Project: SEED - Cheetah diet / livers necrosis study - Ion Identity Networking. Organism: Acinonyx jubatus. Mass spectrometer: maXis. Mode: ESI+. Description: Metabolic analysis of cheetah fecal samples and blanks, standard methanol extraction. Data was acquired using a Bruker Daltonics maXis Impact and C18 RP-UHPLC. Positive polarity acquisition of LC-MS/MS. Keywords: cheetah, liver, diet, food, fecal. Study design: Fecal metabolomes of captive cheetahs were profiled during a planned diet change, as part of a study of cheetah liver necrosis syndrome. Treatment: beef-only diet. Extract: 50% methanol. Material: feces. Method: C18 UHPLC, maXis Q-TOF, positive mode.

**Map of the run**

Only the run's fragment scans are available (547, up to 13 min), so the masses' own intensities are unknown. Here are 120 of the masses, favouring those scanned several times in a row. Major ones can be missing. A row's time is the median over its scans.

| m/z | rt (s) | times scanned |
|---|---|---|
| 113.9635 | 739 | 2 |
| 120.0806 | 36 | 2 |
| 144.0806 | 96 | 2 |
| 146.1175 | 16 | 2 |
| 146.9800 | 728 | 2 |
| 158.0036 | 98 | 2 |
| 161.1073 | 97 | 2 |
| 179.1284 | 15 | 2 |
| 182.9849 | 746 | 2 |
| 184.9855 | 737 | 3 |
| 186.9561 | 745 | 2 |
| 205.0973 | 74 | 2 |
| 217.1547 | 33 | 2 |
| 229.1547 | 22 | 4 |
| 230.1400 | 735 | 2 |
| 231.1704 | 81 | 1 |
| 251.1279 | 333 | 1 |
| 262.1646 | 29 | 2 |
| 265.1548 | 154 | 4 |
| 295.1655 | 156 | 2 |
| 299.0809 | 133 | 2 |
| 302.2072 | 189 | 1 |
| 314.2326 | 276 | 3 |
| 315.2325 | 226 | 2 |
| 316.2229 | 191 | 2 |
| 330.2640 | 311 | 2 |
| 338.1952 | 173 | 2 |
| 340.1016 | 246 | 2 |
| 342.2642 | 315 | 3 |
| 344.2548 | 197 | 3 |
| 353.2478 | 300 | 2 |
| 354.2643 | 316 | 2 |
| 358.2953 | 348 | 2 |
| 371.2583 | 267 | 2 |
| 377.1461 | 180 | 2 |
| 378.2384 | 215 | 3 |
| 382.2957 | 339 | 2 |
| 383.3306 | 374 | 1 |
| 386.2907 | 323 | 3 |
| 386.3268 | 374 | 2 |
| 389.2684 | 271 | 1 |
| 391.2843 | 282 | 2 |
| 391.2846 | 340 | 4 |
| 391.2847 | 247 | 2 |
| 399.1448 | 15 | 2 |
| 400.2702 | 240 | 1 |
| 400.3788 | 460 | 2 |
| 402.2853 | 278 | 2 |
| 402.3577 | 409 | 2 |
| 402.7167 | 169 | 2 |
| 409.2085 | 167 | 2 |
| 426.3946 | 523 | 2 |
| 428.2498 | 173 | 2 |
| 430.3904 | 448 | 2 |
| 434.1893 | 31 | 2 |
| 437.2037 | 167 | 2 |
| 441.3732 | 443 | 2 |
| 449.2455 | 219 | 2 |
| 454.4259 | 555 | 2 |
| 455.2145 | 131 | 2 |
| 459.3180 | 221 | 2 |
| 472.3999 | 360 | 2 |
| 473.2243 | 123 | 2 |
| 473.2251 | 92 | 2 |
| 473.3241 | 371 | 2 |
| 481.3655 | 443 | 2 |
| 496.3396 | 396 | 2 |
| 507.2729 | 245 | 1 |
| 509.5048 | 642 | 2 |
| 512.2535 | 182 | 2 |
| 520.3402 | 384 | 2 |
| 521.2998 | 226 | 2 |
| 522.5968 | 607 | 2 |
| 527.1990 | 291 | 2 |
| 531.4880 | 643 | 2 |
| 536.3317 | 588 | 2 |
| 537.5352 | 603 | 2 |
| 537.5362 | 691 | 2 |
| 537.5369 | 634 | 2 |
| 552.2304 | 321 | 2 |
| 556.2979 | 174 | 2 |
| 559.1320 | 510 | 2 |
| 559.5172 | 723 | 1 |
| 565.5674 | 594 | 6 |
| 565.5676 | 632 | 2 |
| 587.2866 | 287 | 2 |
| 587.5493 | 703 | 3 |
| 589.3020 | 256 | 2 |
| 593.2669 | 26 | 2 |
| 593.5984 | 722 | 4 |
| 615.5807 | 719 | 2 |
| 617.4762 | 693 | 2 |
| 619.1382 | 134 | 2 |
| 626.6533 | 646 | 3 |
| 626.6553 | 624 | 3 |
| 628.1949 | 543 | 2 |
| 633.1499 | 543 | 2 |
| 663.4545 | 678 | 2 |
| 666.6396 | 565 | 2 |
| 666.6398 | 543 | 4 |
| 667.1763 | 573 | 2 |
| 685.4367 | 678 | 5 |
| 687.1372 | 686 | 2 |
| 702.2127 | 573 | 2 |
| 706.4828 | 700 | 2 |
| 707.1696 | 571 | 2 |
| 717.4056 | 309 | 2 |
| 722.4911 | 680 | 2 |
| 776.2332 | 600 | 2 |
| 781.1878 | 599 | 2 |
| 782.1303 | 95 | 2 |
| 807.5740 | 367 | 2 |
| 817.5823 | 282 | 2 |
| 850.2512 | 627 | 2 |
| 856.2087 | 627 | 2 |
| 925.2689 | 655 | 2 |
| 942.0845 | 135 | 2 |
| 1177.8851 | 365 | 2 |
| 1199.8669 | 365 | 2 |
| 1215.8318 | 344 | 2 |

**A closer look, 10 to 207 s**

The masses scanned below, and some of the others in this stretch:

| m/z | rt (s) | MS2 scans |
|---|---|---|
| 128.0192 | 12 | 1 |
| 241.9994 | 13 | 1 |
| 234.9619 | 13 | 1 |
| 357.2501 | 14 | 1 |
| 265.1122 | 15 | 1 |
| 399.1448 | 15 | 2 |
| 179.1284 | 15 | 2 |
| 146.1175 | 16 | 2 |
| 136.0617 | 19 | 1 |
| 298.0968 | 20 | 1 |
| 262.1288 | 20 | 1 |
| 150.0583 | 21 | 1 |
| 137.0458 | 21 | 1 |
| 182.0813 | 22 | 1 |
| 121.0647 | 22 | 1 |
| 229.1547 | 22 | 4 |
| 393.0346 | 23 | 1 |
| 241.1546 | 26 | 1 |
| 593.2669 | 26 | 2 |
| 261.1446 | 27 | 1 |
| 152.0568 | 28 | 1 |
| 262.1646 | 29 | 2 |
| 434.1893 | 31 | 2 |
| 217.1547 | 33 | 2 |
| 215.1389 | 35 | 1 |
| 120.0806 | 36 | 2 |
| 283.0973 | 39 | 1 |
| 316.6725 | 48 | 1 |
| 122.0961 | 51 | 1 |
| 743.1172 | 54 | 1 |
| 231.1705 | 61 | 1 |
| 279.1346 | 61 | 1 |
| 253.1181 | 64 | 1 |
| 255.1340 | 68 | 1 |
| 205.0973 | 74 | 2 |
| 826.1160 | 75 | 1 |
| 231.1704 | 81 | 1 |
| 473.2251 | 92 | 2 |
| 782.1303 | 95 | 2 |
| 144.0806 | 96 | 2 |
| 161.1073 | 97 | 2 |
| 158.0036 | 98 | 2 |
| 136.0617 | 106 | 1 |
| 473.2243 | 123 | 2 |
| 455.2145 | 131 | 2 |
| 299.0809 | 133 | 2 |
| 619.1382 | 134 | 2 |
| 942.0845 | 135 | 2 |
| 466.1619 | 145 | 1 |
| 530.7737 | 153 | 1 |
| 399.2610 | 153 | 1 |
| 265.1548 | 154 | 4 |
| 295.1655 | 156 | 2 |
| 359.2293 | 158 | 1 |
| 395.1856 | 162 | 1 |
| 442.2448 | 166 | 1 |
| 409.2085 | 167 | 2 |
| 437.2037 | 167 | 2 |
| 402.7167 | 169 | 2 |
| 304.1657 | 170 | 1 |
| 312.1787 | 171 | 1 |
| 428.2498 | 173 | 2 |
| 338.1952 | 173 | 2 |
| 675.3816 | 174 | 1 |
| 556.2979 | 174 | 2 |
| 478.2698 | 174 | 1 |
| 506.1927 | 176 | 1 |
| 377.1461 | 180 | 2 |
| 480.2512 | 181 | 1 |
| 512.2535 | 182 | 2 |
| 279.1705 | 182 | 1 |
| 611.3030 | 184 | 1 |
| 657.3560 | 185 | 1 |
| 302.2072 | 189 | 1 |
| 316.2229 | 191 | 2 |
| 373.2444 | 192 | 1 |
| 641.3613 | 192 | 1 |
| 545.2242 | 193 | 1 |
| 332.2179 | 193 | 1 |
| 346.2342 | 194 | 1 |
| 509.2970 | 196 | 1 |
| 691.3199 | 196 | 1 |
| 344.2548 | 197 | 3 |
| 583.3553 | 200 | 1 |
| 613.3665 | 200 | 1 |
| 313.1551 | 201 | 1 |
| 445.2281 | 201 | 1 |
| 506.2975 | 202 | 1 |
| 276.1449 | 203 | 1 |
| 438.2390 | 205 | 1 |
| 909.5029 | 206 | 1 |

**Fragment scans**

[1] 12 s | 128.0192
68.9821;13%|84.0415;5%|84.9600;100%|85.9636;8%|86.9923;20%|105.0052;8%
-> Reads as inorganic or metal-containing ion. Estimated probability 0.80.

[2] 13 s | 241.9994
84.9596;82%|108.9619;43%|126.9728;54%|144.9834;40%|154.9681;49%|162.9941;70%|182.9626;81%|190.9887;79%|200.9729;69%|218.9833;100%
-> Reads as inorganic or metal-containing ion. Estimated probability 0.80.

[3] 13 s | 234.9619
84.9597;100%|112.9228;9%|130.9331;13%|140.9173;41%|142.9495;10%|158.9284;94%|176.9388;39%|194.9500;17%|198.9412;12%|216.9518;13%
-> Reads as inorganic or metal-containing ion. Estimated probability 0.80.

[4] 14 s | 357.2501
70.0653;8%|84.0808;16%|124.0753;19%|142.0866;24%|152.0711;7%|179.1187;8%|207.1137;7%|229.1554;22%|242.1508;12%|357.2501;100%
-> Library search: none. Ranked ion formulas (unconfirmed): C17H33N4O4+ 0.25. By mass alone: 152.0711 C8H10NO2+, 142.0866 C7H12NO2+, 124.0753 C7H10NO+, 84.0808 C5H10N+, 70.0653 C4H8N+. Commonly read as 84.0808 (lysine or pipecolate immonium), 70.0653 (proline immonium), though other structures fit.

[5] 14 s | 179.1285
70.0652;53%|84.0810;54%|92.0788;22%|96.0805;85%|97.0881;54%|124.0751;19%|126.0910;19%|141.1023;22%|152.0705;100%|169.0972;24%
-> Tentative composition C9H15N4+. The call may need more than this one scan. Estimated probability 0.76.
Annotated peaks:
  70.0652: C4H8N+ (loss of C5H7N3)
  84.0810: C5H10N+ (loss of C4H5N3)
  96.0805: C6H10N+ (loss of C3H5N3)
  124.0751: C5H8N4+•

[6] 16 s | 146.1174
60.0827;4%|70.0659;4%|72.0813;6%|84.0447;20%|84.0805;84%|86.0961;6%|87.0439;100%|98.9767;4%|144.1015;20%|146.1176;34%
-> [M]+ of C7H16NO2; best candidate, uncertain: Acetylcholine, CC(=O)OCC[N+](C)(C)C. Estimated probability 0.55.
Ranked candidates for C7H16NO2 [M]+:
  Acetylcholine, CC(=O)OCC[N+](C)(C)C: 0.55
  Deoxycarnitine, C[N+](C)(C)CCCC(=O)O: 0.09
  something else: 0.36
Annotated peaks:
  72.0813: C4H10N+ (loss of C3H6O2)
  84.0447: C4H6NO+
  84.0805: C5H10N+ (loss of C2H6O2)
  86.0961: C5H12N+ (loss of C2H4O2)
  87.0439: C4H7O2+ (loss of C3H9N)
  146.1176: C7H16NO2+ precursor

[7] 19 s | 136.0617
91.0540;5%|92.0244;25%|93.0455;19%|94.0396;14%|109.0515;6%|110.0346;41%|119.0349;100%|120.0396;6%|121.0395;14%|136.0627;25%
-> The ion is C5H6N5+. Estimated probability 0.98. Likely class: Imidazopyrimidines. This scan alone may not settle the call.
Annotated peaks:
  92.0244: C4H2N3+ (loss of CH4N2)
  94.0396: C4H4N3+ (loss of CH2N2)
  109.0515: C4H5N4+ (loss of HCN)
  119.0349: C5H3N4+ (loss of NH3)
  136.0627: C5H6N5+ precursor

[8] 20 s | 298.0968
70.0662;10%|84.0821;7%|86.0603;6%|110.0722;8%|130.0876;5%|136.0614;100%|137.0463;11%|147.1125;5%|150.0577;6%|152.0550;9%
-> Likely formula C11H15N5O3S ([M+H]+, ion C11H16N5O3S+). Estimated probability 0.84.
Ranked candidates for C11H15N5O3S [M+H]+:
  5'-methylthioadenosine, CSCC1OC(n2cnc3c(N)ncnc32)C(O)C1O: 0.28
  CSC1C(O)C(CO)OC1n1cnc2c(N)ncnc21: 0.06
  2-(6-aminopurin-9-yl)-5-(2-sulfanylethyl)oxolane-3,4-diol, Nc1ncnc2c1ncn2C1OC(CCS)C(O)C1O: 0.03
  something else: 0.63
Annotated peaks:
  86.0603: C4H8NO+
  136.0614: C5H6N5+ (loss of C6H10O3S)
  137.0463: C5H5N4O+ (loss of C6H11NO2S)
  150.0577: C5H12NO2S+ (loss of C6H4N4O)

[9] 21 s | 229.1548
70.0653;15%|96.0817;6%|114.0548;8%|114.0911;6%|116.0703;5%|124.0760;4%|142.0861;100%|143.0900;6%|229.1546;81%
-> [M]+ of C11H21N2O3; best candidate, uncertain: Tmap, CC(C(=O)N1CCCC1C(=O)[O-])[N+](C)(C)C. Estimated probability 0.68.
Ranked candidates:
  Tmap, CC(C(=O)N1CCCC1C(=O)[O-])[N+](C)(C)C as [M]+: 0.68
  C[N+](C)(C)CCC(=O)N1CCCC1C(=O)O as [M]+ (in silico): 0.03
  something else: 0.29
Annotated peaks:
  70.0653: C4H8N+ (loss of C7H13NO3)
  96.0817: C6H10N+ (loss of C5H11NO3)
  114.0548: C5H8NO2+ (loss of C6H13NO)
  114.0911: C6H12NO+ (loss of C5H9NO2)
  116.0703: C5H10NO2+ (loss of C6H11NO)
  142.0861: C7H12NO2+ (loss of C4H9NO)
  229.1546: C11H21N2O3+ precursor

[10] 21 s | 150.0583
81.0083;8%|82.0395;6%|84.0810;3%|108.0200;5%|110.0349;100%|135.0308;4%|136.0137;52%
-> Tentative composition C5H12NO2S+. Much of the strong signal is not assigned to this ion.

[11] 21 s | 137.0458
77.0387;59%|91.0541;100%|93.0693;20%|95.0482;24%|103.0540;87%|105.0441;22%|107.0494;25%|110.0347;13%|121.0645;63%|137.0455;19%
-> The ion is C5H5N4O+. Much of the strong signal is not assigned to this ion.

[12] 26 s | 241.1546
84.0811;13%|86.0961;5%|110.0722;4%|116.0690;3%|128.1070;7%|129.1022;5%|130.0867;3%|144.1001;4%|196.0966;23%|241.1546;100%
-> Tentative composition C12H21N2O3+. Estimated probability 0.84.
Annotated peaks:
  84.0811: C5H10N+ (loss of C7H11NO3)
  86.0961: C5H12N+ (loss of C7H9NO3)
  128.1070: C7H14NO+ (loss of C5H7NO2)
  129.1022: C6H13N2O+ (loss of C6H8O2)
  130.0867: C6H12NO2+ (loss of C6H9NO)
  196.0966: C10H14NO3+ (loss of C2H7N)
  241.1546: C12H21N2O3+ precursor

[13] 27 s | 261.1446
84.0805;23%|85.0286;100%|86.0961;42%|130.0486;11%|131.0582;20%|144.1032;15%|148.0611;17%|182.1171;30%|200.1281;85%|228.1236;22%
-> Likely formula C11H20N2O5 ([M+H]+, ion C11H21N2O5+). Estimated probability 0.90. Likely class: Carboxylic acids and derivatives.
Annotated peaks:
  84.0805: C5H10N+ (loss of C6H11NO5)
  85.0286: C4H5O2+ (loss of C7H16N2O3)
  86.0961: C5H12N+ (loss of C6H9NO5)
  148.0611: C5H10NO4+ (loss of C6H11NO)
  182.1171: C10H16NO2+ (loss of CH5NO3)
  200.1281: C10H18NO3+ (loss of CH3NO2)

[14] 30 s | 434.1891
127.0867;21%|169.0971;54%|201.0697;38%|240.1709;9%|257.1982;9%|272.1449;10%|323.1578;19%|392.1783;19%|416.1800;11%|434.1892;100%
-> Likely formula C17H31N5O4S2 ([M+H]+, ion C17H32N5O4S2+). Estimated probability 0.85. Likely class: Carboxylic acids and derivatives.
Annotated peaks:
  127.0867: C6H11N2O+
  169.0971: C8H13N2O2+
  240.1709: C12H22N3O2+ (loss of C5H10N2O2S2)
  323.1578: C12H27N4O2S2+ (loss of C5H5NO2)
  392.1783: C15H30N5O3S2+ (loss of C2H2O)
  416.1800: C17H30N5O3S2+ (loss of H2O)
  434.1892: C17H32N5O4S2+ precursor

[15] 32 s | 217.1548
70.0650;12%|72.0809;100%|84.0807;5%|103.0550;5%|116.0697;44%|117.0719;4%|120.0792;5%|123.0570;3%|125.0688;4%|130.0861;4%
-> Tentative composition C10H21N2O3+. The call may need more than this one scan. Estimated probability 0.77.
Ranked candidates for C10H20N2O3 [M+H]+:
  Valylvaline, CC(C)C(N)C(=O)NC(C(=O)O)C(C)C: 0.11
  something else: 0.89
Annotated peaks:
  70.0650: C4H8N+ (loss of C6H13NO3)
  72.0809: C4H10N+ (loss of C6H11NO3)
  84.0807: C5H10N+ (loss of C5H11NO3)
  103.0550: C8H7+
  116.0697: C5H10NO2+ (loss of C5H11NO)
  130.0861: C6H12NO2+ (loss of C4H9NO)

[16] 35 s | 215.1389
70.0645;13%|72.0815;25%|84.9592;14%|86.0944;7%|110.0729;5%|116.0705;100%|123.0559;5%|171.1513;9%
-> Likely Valylproline, CC(C)C(N)C(=O)N1CCCC1C(=O)O or a close isomer (C10H18N2O3, [M+H]+). Estimated probability 0.74. Likely class: Carboxylic acids and derivatives.
Annotated peaks:
  70.0645: C4H8N+ (loss of C6H11NO3)
  72.0815: C4H10N+ (loss of C6H9NO3)
  116.0705: C5H10NO2+ (loss of C5H9NO)

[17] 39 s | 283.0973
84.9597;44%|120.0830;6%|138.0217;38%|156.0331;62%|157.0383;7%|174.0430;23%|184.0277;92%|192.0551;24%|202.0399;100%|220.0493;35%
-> Reads as calcium adduct ion (CaC11H19N2O4+). Estimated probability 0.78.

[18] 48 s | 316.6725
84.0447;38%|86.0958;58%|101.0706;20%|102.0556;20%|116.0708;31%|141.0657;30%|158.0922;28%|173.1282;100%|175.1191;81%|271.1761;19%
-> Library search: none. No confident formula. By mass alone: 116.0708 C5H10NO2+, 102.0556 C4H8NO2+, 101.0706 C4H9N2O+, 86.0958 C5H12N+, 84.0447 C4H6NO+. Commonly read as 86.0958 (leucine or isoleucine immonium), 84.0447 (glutamate or glutamine fragment), though other structures fit.

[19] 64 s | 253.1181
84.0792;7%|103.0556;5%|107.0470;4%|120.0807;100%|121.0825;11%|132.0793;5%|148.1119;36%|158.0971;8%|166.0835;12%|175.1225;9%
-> [M+H]+ of C12H16N2O4; a weak lead is Ser-phe, NC(CO)C(=O)NC(Cc1ccccc1)C(=O)O or something close to it. Estimated probability 0.63. Likely class: Carboxylic acids and derivatives. This scan alone may not settle the call.
Annotated peaks:
  120.0807: C8H10N+ (loss of C4H7NO4)
  148.1119: C10H14N+ (loss of C2H3NO4)
  158.0971: C11H12N+ (loss of CH5NO4)
  175.1225: C11H15N2+ (loss of CH2O4)

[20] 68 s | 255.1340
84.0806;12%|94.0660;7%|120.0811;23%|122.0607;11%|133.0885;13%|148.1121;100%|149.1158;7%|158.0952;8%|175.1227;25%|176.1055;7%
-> Likely formula C12H18N2O4 ([M+H]+, ion C12H19N2O4+). Estimated probability 0.89.
Annotated peaks:
  84.0806: C5H10N+ (loss of C7H9NO4)
  94.0660: C6H8N+ (loss of C6H11NO4)
  120.0811: C8H10N+ (loss of C4H9NO4)
  122.0607: C7H8NO+ (loss of C5H11NO3)
  133.0885: C9H11N+•
  148.1121: C10H14N+ (loss of C2H5NO4)
  175.1227: C11H15N2+ (loss of CH4O4)

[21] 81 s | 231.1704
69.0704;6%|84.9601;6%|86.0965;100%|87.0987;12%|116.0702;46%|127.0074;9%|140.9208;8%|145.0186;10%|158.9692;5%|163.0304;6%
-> [M+H]+ of C11H22N2O3; a weak lead is H-Ile-Val-OH, CCC(C)C(N)C(=O)NC(C(=O)O)C(C)C or something close to it. This scan alone may not settle the call. Estimated probability 0.55.
Ranked candidates for C11H22N2O3 [M+H]+:
  H-Ile-Val-OH, CCC(C)C(N)C(=O)NC(C(=O)O)C(C)C: 0.10
  Leucylvaline, CC(C)CC(N)C(=O)NC(C(=O)O)C(C)C: 0.08
  something else: 0.82
Annotated peaks:
  69.0704: C5H9+ (loss of C6H14N2O3)
  86.0965: C5H12N+ (loss of C6H11NO3)
  116.0702: C5H10NO2+ (loss of C6H13NO)

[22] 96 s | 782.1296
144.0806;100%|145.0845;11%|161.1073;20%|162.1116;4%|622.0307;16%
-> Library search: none. No confident formula. By mass alone: 161.1073 C10H13N2+, 144.0806 C10H10N+.

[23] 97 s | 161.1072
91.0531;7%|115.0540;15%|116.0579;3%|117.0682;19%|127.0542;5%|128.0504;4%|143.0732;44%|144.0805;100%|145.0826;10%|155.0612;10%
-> Likely Tryptamine, NCCc1c[nH]c2ccccc12 (C10H12N2, [M+H]+). Estimated probability 0.83. Likely class: Indoles and derivatives.
Ranked candidates for C10H12N2 [M+H]+:
  Tryptamine, NCCc1c[nH]c2ccccc12: 0.83
  something else: 0.17
Annotated peaks:
  115.0540: C9H7+ (loss of CH6N2)
  143.0732: C10H9N+•
  144.0805: C10H10N+ (loss of NH3)

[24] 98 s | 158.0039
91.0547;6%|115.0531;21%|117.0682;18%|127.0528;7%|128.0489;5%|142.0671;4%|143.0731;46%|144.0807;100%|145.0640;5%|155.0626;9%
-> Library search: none. No confident formula.

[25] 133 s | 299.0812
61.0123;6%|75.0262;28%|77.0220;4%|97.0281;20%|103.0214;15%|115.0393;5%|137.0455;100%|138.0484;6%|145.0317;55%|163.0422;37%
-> 5'-Methylthioinosine, C11H14N4O4S, [M+H]+, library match (level 2). SMILES CSCC1OC(n2cnc3c(=O)[nH]cnc32)C(O)C1O. Compound class: Nucleosides, nucleotides, and analogues > 5-deoxyribonucleosides.
Annotated peaks:
  75.0262: C3H7S+
  97.0281: C5H5O2+
  103.0214: C4H7OS+ (loss of C7H8N4O3)
  115.0393: C5H7O3+ (loss of C6H8N4OS)
  137.0455: C5H5N4O+ (loss of C6H10O3S)
  145.0317: C6H9O2S+ (loss of C5H6N4O2)
  163.0422: C6H11O3S+ (loss of C5H4N4O)

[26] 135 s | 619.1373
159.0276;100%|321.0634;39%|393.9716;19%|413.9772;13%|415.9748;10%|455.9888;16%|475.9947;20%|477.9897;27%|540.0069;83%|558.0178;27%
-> Appears at about the same time as scan 25, and the two masses fit one molecule, C11H14N4O4S, as [M+H]+ there and [2M+Na]+ here. That would make the ion C22H28N8NaO8S2+.
Annotated peaks:
  413.9772: C10H9N5NaO8S2+
  475.9947: C15H11N5NaO8S2+ (loss of C7H17N3)

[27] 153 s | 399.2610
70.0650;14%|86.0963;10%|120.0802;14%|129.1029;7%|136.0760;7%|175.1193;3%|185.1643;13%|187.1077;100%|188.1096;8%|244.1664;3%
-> Likely formula C19H34N4O5 ([M+H]+, ion C19H35N4O5+). Estimated probability 0.94. Likely class: Polypeptides.
Ranked candidates for C19H34N4O5 [M+H]+:
  CC(C)CC(N)C(=O)NC(C(=O)N1CCCC1C(=O)NC(C)C(=O)O)C(C)C (in silico): 0.06
  CCC(C)C(N)C(=O)NC(C(=O)N1CCCC1C(=O)NC(C)C(=O)O)C(C)C (in silico): 0.04
  CCC(C)C(NC(=O)C(N)C(C)C)C(=O)N1CCCC1C(=O)NC(C)C(=O)O (in silico): 0.04
  something else: 0.86
Annotated peaks:
  70.0650: C4H8N+
  86.0963: C5H12N+
  120.0802: C8H10N+
  129.1029: C6H13N2O+
  136.0760: C8H10NO+
  185.1643: C10H21N2O+
  187.1077: C8H15N2O3+

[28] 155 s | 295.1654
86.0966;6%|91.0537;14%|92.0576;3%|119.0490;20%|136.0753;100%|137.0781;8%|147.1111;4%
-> [M+H]+, C15H22N2O4, N(C(=O)C(N)Cc1ccc(O)cc1)C(CC(C)C)C(=O)O, H-Tyr-Leu-OH [level 2] The isomer H-Tyr-Ile-OH (CCC(C)C(NC(=O)C(N)Cc1ccc(O)cc1)C(=O)O) fits about as well.
Annotated peaks:
  86.0966: C5H12N+
  91.0537: C7H7+
  119.0490: C8H7O+ (loss of C7H16N2O3)
  136.0753: C8H10NO+ (loss of C7H13NO3)

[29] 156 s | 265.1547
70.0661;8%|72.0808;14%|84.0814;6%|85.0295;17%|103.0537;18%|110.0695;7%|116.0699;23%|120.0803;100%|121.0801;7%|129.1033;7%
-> Likely formula C14H20N2O3 ([M+H]+, ion C14H21N2O3+). Estimated probability 0.95.
Annotated peaks:
  70.0661: C4H8N+ (loss of C10H13NO3)
  72.0808: C4H10N+ (loss of C10H11NO3)
  84.0814: C5H10N+ (loss of C9H11NO3)
  103.0537: C8H7+ (loss of C6H14N2O3)
  116.0699: C5H10NO2+ (loss of C9H11NO)
  120.0803: C8H10N+ (loss of C6H11NO3)

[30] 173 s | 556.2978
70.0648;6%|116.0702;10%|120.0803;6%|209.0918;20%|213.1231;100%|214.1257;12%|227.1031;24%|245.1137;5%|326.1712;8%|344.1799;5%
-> Likely formula C25H41N5O9 ([M+H]+, ion C25H42N5O9+). Estimated probability 0.96.
Ranked candidates for C25H41N5O9 [M+H]+:
  CC(=O)NC(C(=O)NC(C(=O)NC(C(=O)N1CCCC1C(=O)N1CCCC1C(=O)O)C(C)C)C(C)O)C(C)O (in silico): 0.21
  something else: 0.79
Annotated peaks:
  70.0648: C4H8N+
  116.0702: C5H10NO2+
  120.0803: C8H10N+
  209.0918: C10H13N2O3+
  213.1231: C10H17N2O3+
  227.1031: C10H15N2O4+
  245.1137: C10H17N2O5+
  326.1712: C15H24N3O5+

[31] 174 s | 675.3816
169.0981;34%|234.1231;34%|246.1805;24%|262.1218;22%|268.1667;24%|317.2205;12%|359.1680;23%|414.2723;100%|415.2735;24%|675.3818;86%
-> Likely formula C32H50N8O8 ([M+H]+, ion C32H51N8O8+). Estimated probability 0.93. Likely class: Carboxylic acids and derivatives.
Ranked candidates for C32H50N8O8 [M+H]+:
  CC(NC(=O)C1CCCN1C(=O)C(Cc1ccccc1)NC(=O)C(N)CC(N)=O)C(=O)NC(C(=O)NC(CCCCN)C(=O)O)C(C)C (in silico): 0.22
  something else: 0.78
Annotated peaks:
  234.1231: C12H16N3O2+
  246.1805: C11H24N3O3+
  262.1218: C18H16NO+
  268.1667: C15H24O4+•
  317.2205: C15H25N8+
  359.1680: C13H23N6O6+
  675.3818: C32H51N8O8+ precursor

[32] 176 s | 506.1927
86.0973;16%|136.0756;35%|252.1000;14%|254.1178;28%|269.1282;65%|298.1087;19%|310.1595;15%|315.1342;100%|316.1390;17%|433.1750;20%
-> Likely formula C27H27N3O7 ([M+H]+, ion C27H28N3O7+). Estimated probability 0.95. Likely class: Carboxylic acids and derivatives.
Ranked candidates for C27H27N3O7 [M+H]+:
  NC1Cc2ccc(O)c(c2)Oc2ccc(cc2)CC(C(=O)O)NC(=O)C(Cc2ccc(O)cc2)NC1=O (in silico): 0.14
  NC1Cc2ccc(cc2)Oc2cc(ccc2O)CC(C(=O)O)N=C(O)C(Cc2ccc(O)cc2)N=C1O (in silico): 0.03
  something else: 0.83
Annotated peaks:
  86.0973: C5H12N+
  136.0756: C8H10NO+
  252.1000: C13H16O5+•
  254.1178: C16H16NO2+
  269.1282: C16H17N2O2+
  298.1087: C20H14N2O+•
  315.1342: C17H19N2O4+ (loss of C10H9NO3)
  433.1750: C25H25N2O5+ (loss of C2H3NO2)

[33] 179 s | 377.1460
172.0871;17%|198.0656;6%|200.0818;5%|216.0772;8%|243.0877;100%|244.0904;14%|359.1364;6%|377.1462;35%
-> C17H20N4O6, seen as [M+H]+. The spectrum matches Riboflavin, O=c1[nH]c(=O)nc2n(CC(O)C(O)C(O)CO)c3cc(C)c(C)cc3nc1-2 (MSI level 2). Belongs to Pteridines and derivatives.
Annotated peaks:
  172.0871: C10H10N3+
  198.0656: C11H8N3O+ (loss of C6H13NO5)
  200.0818: C11H10N3O+ (loss of C6H11NO5)
  243.0877: C12H11N4O2+ (loss of C5H10O4)
  377.1462: C17H21N4O6+ precursor

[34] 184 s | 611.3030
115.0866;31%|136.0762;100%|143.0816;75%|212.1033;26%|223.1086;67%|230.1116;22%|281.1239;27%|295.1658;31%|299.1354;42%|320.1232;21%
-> Likely formula C27H42N6O10 ([M+H]+, ion C27H43N6O10+). Estimated probability 0.93.
Ranked candidates for C27H42N6O10 [M+H]+:
  CC(C)CC(NC(=O)C(Cc1ccc(O)cc1)NC(=O)C(CO)NC(=O)C(CO)NC(=O)C(C)NC(=O)C(C)N)C(=O)O (in silico): 0.10
  CCC(C)C(NC(=O)C(Cc1ccc(O)cc1)NC(=O)C(CO)NC(=O)C(CO)NC(=O)C(C)NC(=O)C(C)N)C(=O)O (in silico): 0.05
  something else: 0.85
Annotated peaks:
  115.0866: C5H11N2O+
  136.0762: C8H10NO+
  143.0816: C6H11N2O2+
  212.1033: C9H14N3O3+
  223.1086: C11H15N2O3+
  230.1116: C7H14N6O3+•
  299.1354: C12H19N4O5+
  320.1232: C15H18N3O5+

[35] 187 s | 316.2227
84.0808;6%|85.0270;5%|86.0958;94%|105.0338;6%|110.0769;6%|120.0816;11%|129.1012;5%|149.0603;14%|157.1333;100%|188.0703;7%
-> Likely formula C15H29N3O4 ([M+H]+, ion C15H30N3O4+). Estimated probability 0.95.
Ranked candidates for C15H29N3O4 [M+H]+:
  Ala-Ile-Ile, CCC(C)C(NC(=O)C(NC(=O)C(C)N)C(C)CC)C(=O)O: 0.08
  Ala-Ile-Leu, CCC(C)C(NC(=O)C(C)N)C(=O)NC(CC(C)C)C(=O)O: 0.06
  Ala-Leu-Ile, CCC(C)C(NC(=O)C(CC(C)C)NC(=O)C(C)N)C(=O)O: 0.05
  Ala-Leu-Leu, CC(C)CC(NC(=O)C(CC(C)C)NC(=O)C(C)N)C(=O)O: 0.03
  something else: 0.78
Annotated peaks:
  84.0808: C5H10N+
  86.0958: C5H12N+
  105.0338: C7H5O+
  120.0816: C8H10N+
  129.1012: C6H13N2O+ (loss of C9H17NO3)
  149.0603: C9H9O2+
  157.1333: C8H17N2O+ (loss of C7H13NO3)

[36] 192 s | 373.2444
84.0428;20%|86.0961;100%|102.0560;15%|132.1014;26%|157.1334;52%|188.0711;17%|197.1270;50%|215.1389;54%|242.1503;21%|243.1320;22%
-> Likely formula C17H32N4O5 ([M+H]+, ion C17H33N4O5+). Estimated probability 0.93. Likely class: Polypeptides.
Annotated peaks:
  86.0961: C5H12N+
  132.1014: C6H14NO2+
  157.1334: C8H17N2O+
  188.0711: C11H10NO2+
  215.1389: C10H19N2O3+ (loss of C7H14N2O2)
  242.1503: C11H20N3O3+ (loss of C6H13NO2)

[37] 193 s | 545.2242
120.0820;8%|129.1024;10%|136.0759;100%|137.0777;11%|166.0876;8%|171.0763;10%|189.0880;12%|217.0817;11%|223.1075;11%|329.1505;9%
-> Likely formula C26H32N4O9 ([M+H]+, ion C26H33N4O9+). Estimated probability 0.97. Likely class: Polypeptides.
Ranked candidates for C26H32N4O9 [M+H]+:
  NC(CCC(=O)O)C(=O)NC(CO)C(=O)NC(Cc1ccc(O)cc1)C(=O)NC(Cc1ccccc1)C(=O)O (in silico): 0.21
  something else: 0.79
Annotated peaks:
  129.1024: C6H13N2O+
  136.0759: C8H10NO+
  171.0763: C7H11N2O3+
  217.0817: C8H13N2O5+
  223.1075: C11H15N2O3+
  329.1505: C18H21N2O4+

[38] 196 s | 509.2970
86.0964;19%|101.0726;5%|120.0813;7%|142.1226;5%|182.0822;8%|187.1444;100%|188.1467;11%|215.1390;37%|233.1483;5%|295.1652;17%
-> Likely formula C25H40N4O7 ([M+H]+, ion C25H41N4O7+). Estimated probability 0.97. Likely class: Polypeptides.
Ranked candidates for C25H40N4O7 [M+H]+:
  CCC(C)C(NC(=O)C(N)C(C)O)C(=O)NC(CC(C)C)C(=O)NC(Cc1ccc(O)cc1)C(=O)O (in silico): 0.07
  CC(C)CC(NC(=O)C(CC(C)C)NC(=O)C(N)C(C)O)C(=O)NC(Cc1ccc(O)cc1)C(=O)O (in silico): 0.04
  something else: 0.89
Annotated peaks:
  86.0964: C5H12N+
  120.0813: C8H10N+
  142.1226: C8H16NO+
  187.1444: C9H19N2O2+
  215.1390: C10H19N2O3+
  295.1652: C15H23N2O4+

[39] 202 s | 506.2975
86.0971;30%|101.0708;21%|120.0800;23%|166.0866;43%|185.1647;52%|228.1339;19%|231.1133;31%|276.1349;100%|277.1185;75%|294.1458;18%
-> Likely formula C25H39N5O6 ([M+H]+, ion C25H40N5O6+). Estimated probability 0.97. Likely class: Polypeptides.
Ranked candidates for C25H39N5O6 [M+H]+:
  CCC(C)C(N)C(=O)NC(C(=O)NC(CCC(N)=O)C(=O)NC(Cc1ccccc1)C(=O)O)C(C)C (in silico): 0.20
  something else: 0.80
Annotated peaks:
  86.0971: C5H12N+
  101.0708: C4H9N2O+
  120.0800: C8H10N+
  166.0866: C9H12NO2+
  185.1647: C10H21N2O+
  228.1339: C10H18N3O3+
  231.1133: C13H15N2O2+
  276.1349: C14H18N3O3+
  277.1185: C14H17N2O4+

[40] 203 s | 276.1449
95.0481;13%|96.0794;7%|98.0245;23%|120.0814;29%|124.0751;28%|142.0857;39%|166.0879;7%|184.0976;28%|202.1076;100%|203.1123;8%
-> Likely formula C12H21NO6 ([M+H]+, ion C12H22NO6+). Estimated probability 0.97.
Ranked candidates for C12H21NO6 [M+H]+:
  CCC(=O)OCC(C)(C)C(O)C(=O)NCCC(=O)O (in silico): 0.20
  CCC(=O)OC(=O)CCNC(=O)C(O)C(C)(C)CO: 0.05
  something else: 0.75
Annotated peaks:
  95.0481: C6H7O+ (loss of C6H15NO5)
  98.0245: C4H4NO2+ (loss of C8H18O4)
  120.0814: C8H10N+
  124.0751: C7H10NO+ (loss of C5H12O5)
  142.0857: C7H12NO2+ (loss of C5H10O4)
  184.0976: C9H14NO3+ (loss of C3H8O3)
  202.1076: C9H16NO4+ (loss of C3H6O2)

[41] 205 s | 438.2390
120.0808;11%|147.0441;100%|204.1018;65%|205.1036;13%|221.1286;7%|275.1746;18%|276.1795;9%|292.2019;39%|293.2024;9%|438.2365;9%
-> Level 3: C25H31N3O4 | [M+H]+ | Dicoumaroyl Spermidine or isomer | O=C(C=Cc1ccc(O)cc1)NCCCCNCCCNC(=O)C=Cc1ccc(O)cc1. Class: Benzenoids / Benzene and substituted derivatives.
Annotated peaks:
  147.0441: C9H7O2+
  204.1018: C12H14NO2+
  221.1286: C12H17N2O2+
  275.1746: C16H23N2O2+ (loss of C9H9NO2)
  292.2019: C16H26N3O2+ (loss of C9H6O2)
  438.2365: C25H32N3O4+ precursor

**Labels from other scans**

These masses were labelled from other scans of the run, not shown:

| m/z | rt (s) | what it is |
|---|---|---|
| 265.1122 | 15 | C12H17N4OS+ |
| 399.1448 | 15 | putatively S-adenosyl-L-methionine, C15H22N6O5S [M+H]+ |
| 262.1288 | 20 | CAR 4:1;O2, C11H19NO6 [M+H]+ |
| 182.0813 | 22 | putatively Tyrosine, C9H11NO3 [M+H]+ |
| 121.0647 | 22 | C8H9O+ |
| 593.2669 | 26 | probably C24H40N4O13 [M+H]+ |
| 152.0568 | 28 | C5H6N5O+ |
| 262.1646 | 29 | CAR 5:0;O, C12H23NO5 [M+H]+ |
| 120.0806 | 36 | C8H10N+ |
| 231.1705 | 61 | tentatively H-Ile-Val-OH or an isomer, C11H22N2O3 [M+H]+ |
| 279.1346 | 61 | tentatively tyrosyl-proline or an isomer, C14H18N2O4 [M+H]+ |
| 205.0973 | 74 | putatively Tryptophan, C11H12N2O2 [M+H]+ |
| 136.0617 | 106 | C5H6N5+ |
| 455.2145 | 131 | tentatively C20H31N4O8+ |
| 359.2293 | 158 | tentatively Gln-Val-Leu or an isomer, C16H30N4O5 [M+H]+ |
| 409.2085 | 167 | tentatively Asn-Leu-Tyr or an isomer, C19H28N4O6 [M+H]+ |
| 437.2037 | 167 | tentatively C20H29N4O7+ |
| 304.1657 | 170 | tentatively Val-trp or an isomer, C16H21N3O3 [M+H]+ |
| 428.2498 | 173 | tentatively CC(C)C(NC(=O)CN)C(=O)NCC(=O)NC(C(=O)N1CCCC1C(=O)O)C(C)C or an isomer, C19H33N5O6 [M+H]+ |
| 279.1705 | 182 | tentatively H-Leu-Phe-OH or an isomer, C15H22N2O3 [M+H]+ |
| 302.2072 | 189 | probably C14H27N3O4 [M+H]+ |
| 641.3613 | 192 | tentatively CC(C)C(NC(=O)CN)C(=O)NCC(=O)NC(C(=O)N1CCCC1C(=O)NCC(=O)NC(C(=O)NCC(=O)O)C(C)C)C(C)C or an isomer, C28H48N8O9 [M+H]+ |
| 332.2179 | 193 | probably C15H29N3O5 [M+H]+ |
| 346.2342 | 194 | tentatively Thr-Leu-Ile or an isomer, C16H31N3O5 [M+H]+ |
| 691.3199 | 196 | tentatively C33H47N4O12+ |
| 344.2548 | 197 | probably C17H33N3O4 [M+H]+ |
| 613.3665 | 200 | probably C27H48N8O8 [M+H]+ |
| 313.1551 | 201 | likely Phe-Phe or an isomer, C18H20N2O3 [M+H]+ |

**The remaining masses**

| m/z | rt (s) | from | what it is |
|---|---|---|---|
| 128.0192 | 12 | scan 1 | probably an inorganic or metal-containing ion |
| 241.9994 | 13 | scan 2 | probably an inorganic or metal-containing ion |
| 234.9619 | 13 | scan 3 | probably an inorganic or metal-containing ion |
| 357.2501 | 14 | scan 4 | unlabelled |
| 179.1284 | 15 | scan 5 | tentatively C9H15N4+ |
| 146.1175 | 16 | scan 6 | tentatively Acetylcholine, C7H16NO2 [M]+ |
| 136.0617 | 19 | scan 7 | probably C5H6N5+ |
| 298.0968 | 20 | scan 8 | probably C11H15N5O3S [M+H]+ |
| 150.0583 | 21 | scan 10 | tentatively C5H12NO2S+ (the spectrum may be mixed) |
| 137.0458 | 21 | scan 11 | probably C5H5N4O+ (the spectrum may be mixed) |
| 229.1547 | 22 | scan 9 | tentatively Tmap, C11H21N2O3 [M]+ |
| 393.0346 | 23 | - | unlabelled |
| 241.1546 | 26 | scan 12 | tentatively C12H21N2O3+ |
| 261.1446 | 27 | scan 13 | probably C11H20N2O5 [M+H]+ |
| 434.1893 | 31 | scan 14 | probably C17H31N5O4S2 [M+H]+ |
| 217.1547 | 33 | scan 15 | tentatively C10H21N2O3+ |
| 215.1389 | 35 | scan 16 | likely Valylproline or an isomer, C10H18N2O3 [M+H]+ |
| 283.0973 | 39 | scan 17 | probably a calcium adduct ion |
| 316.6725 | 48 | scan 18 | unlabelled |
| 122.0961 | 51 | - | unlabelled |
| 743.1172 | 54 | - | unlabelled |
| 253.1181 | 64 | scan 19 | tentatively Ser-phe or an isomer, C12H16N2O4 [M+H]+ |
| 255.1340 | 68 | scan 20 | probably C12H18N2O4 [M+H]+ |
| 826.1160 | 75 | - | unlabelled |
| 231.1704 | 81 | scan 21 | tentatively H-Ile-Val-OH or an isomer, C11H22N2O3 [M+H]+ |
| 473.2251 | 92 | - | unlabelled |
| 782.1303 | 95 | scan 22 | unlabelled |
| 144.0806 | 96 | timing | probably [M+H-NH3]+ of the molecule that gives 161.1073 (likely Tryptamine) |
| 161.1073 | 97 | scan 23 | likely Tryptamine, C10H12N2 [M+H]+ |
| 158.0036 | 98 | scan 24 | unlabelled |
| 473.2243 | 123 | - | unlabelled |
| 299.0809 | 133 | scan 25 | putatively 5'-Methylthioinosine, C11H14N4O4S [M+H]+ |
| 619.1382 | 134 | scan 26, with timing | probably [2M+Na]+ of the molecule that gives 299.0809 (putatively 5'-Methylthioinosine) |
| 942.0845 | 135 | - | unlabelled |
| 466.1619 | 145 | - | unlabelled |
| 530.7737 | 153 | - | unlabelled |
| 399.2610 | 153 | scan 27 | probably C19H34N4O5 [M+H]+ |
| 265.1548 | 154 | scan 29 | probably C14H20N2O3 [M+H]+ |
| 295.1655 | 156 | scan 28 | putatively H-Tyr-Leu-OH or an isomer, C15H22N2O4 [M+H]+ |
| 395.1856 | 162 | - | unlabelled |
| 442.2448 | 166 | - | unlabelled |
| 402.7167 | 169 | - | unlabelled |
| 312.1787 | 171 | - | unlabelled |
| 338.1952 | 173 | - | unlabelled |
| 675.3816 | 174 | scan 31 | probably C32H50N8O8 [M+H]+ |
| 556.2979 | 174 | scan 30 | probably C25H41N5O9 [M+H]+ |
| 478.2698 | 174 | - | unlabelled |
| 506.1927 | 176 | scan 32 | probably C27H27N3O7 [M+H]+ |
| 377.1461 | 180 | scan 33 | putatively Riboflavin, C17H20N4O6 [M+H]+ |
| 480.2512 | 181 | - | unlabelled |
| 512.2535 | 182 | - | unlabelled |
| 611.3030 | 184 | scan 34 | probably C27H42N6O10 [M+H]+ |
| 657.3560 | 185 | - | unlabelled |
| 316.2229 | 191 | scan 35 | probably C15H29N3O4 [M+H]+ |
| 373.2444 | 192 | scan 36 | probably C17H32N4O5 [M+H]+ |
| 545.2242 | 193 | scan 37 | probably C26H32N4O9 [M+H]+ |
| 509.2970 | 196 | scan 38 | probably C25H40N4O7 [M+H]+ |
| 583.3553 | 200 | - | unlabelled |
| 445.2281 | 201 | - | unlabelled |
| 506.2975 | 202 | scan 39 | probably C25H39N5O6 [M+H]+ |
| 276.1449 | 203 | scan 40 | probably C12H21NO6 [M+H]+ |
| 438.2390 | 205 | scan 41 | tentatively Dicoumaroyl Spermidine or an isomer, C25H31N3O4 [M+H]+ |
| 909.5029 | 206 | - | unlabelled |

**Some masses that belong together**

- At 97 s, 2 masses probably come from one molecule, likely Tryptamine (C10H12N2): 161.1073 [M+H]+ and 144.0806 [M+H-NH3]+.
- At 133 s, 2 masses probably come from one molecule, putatively 5'-Methylthioinosine (C11H14N4O4S): 299.0809 [M+H]+ and 619.1382 [2M+Na]+.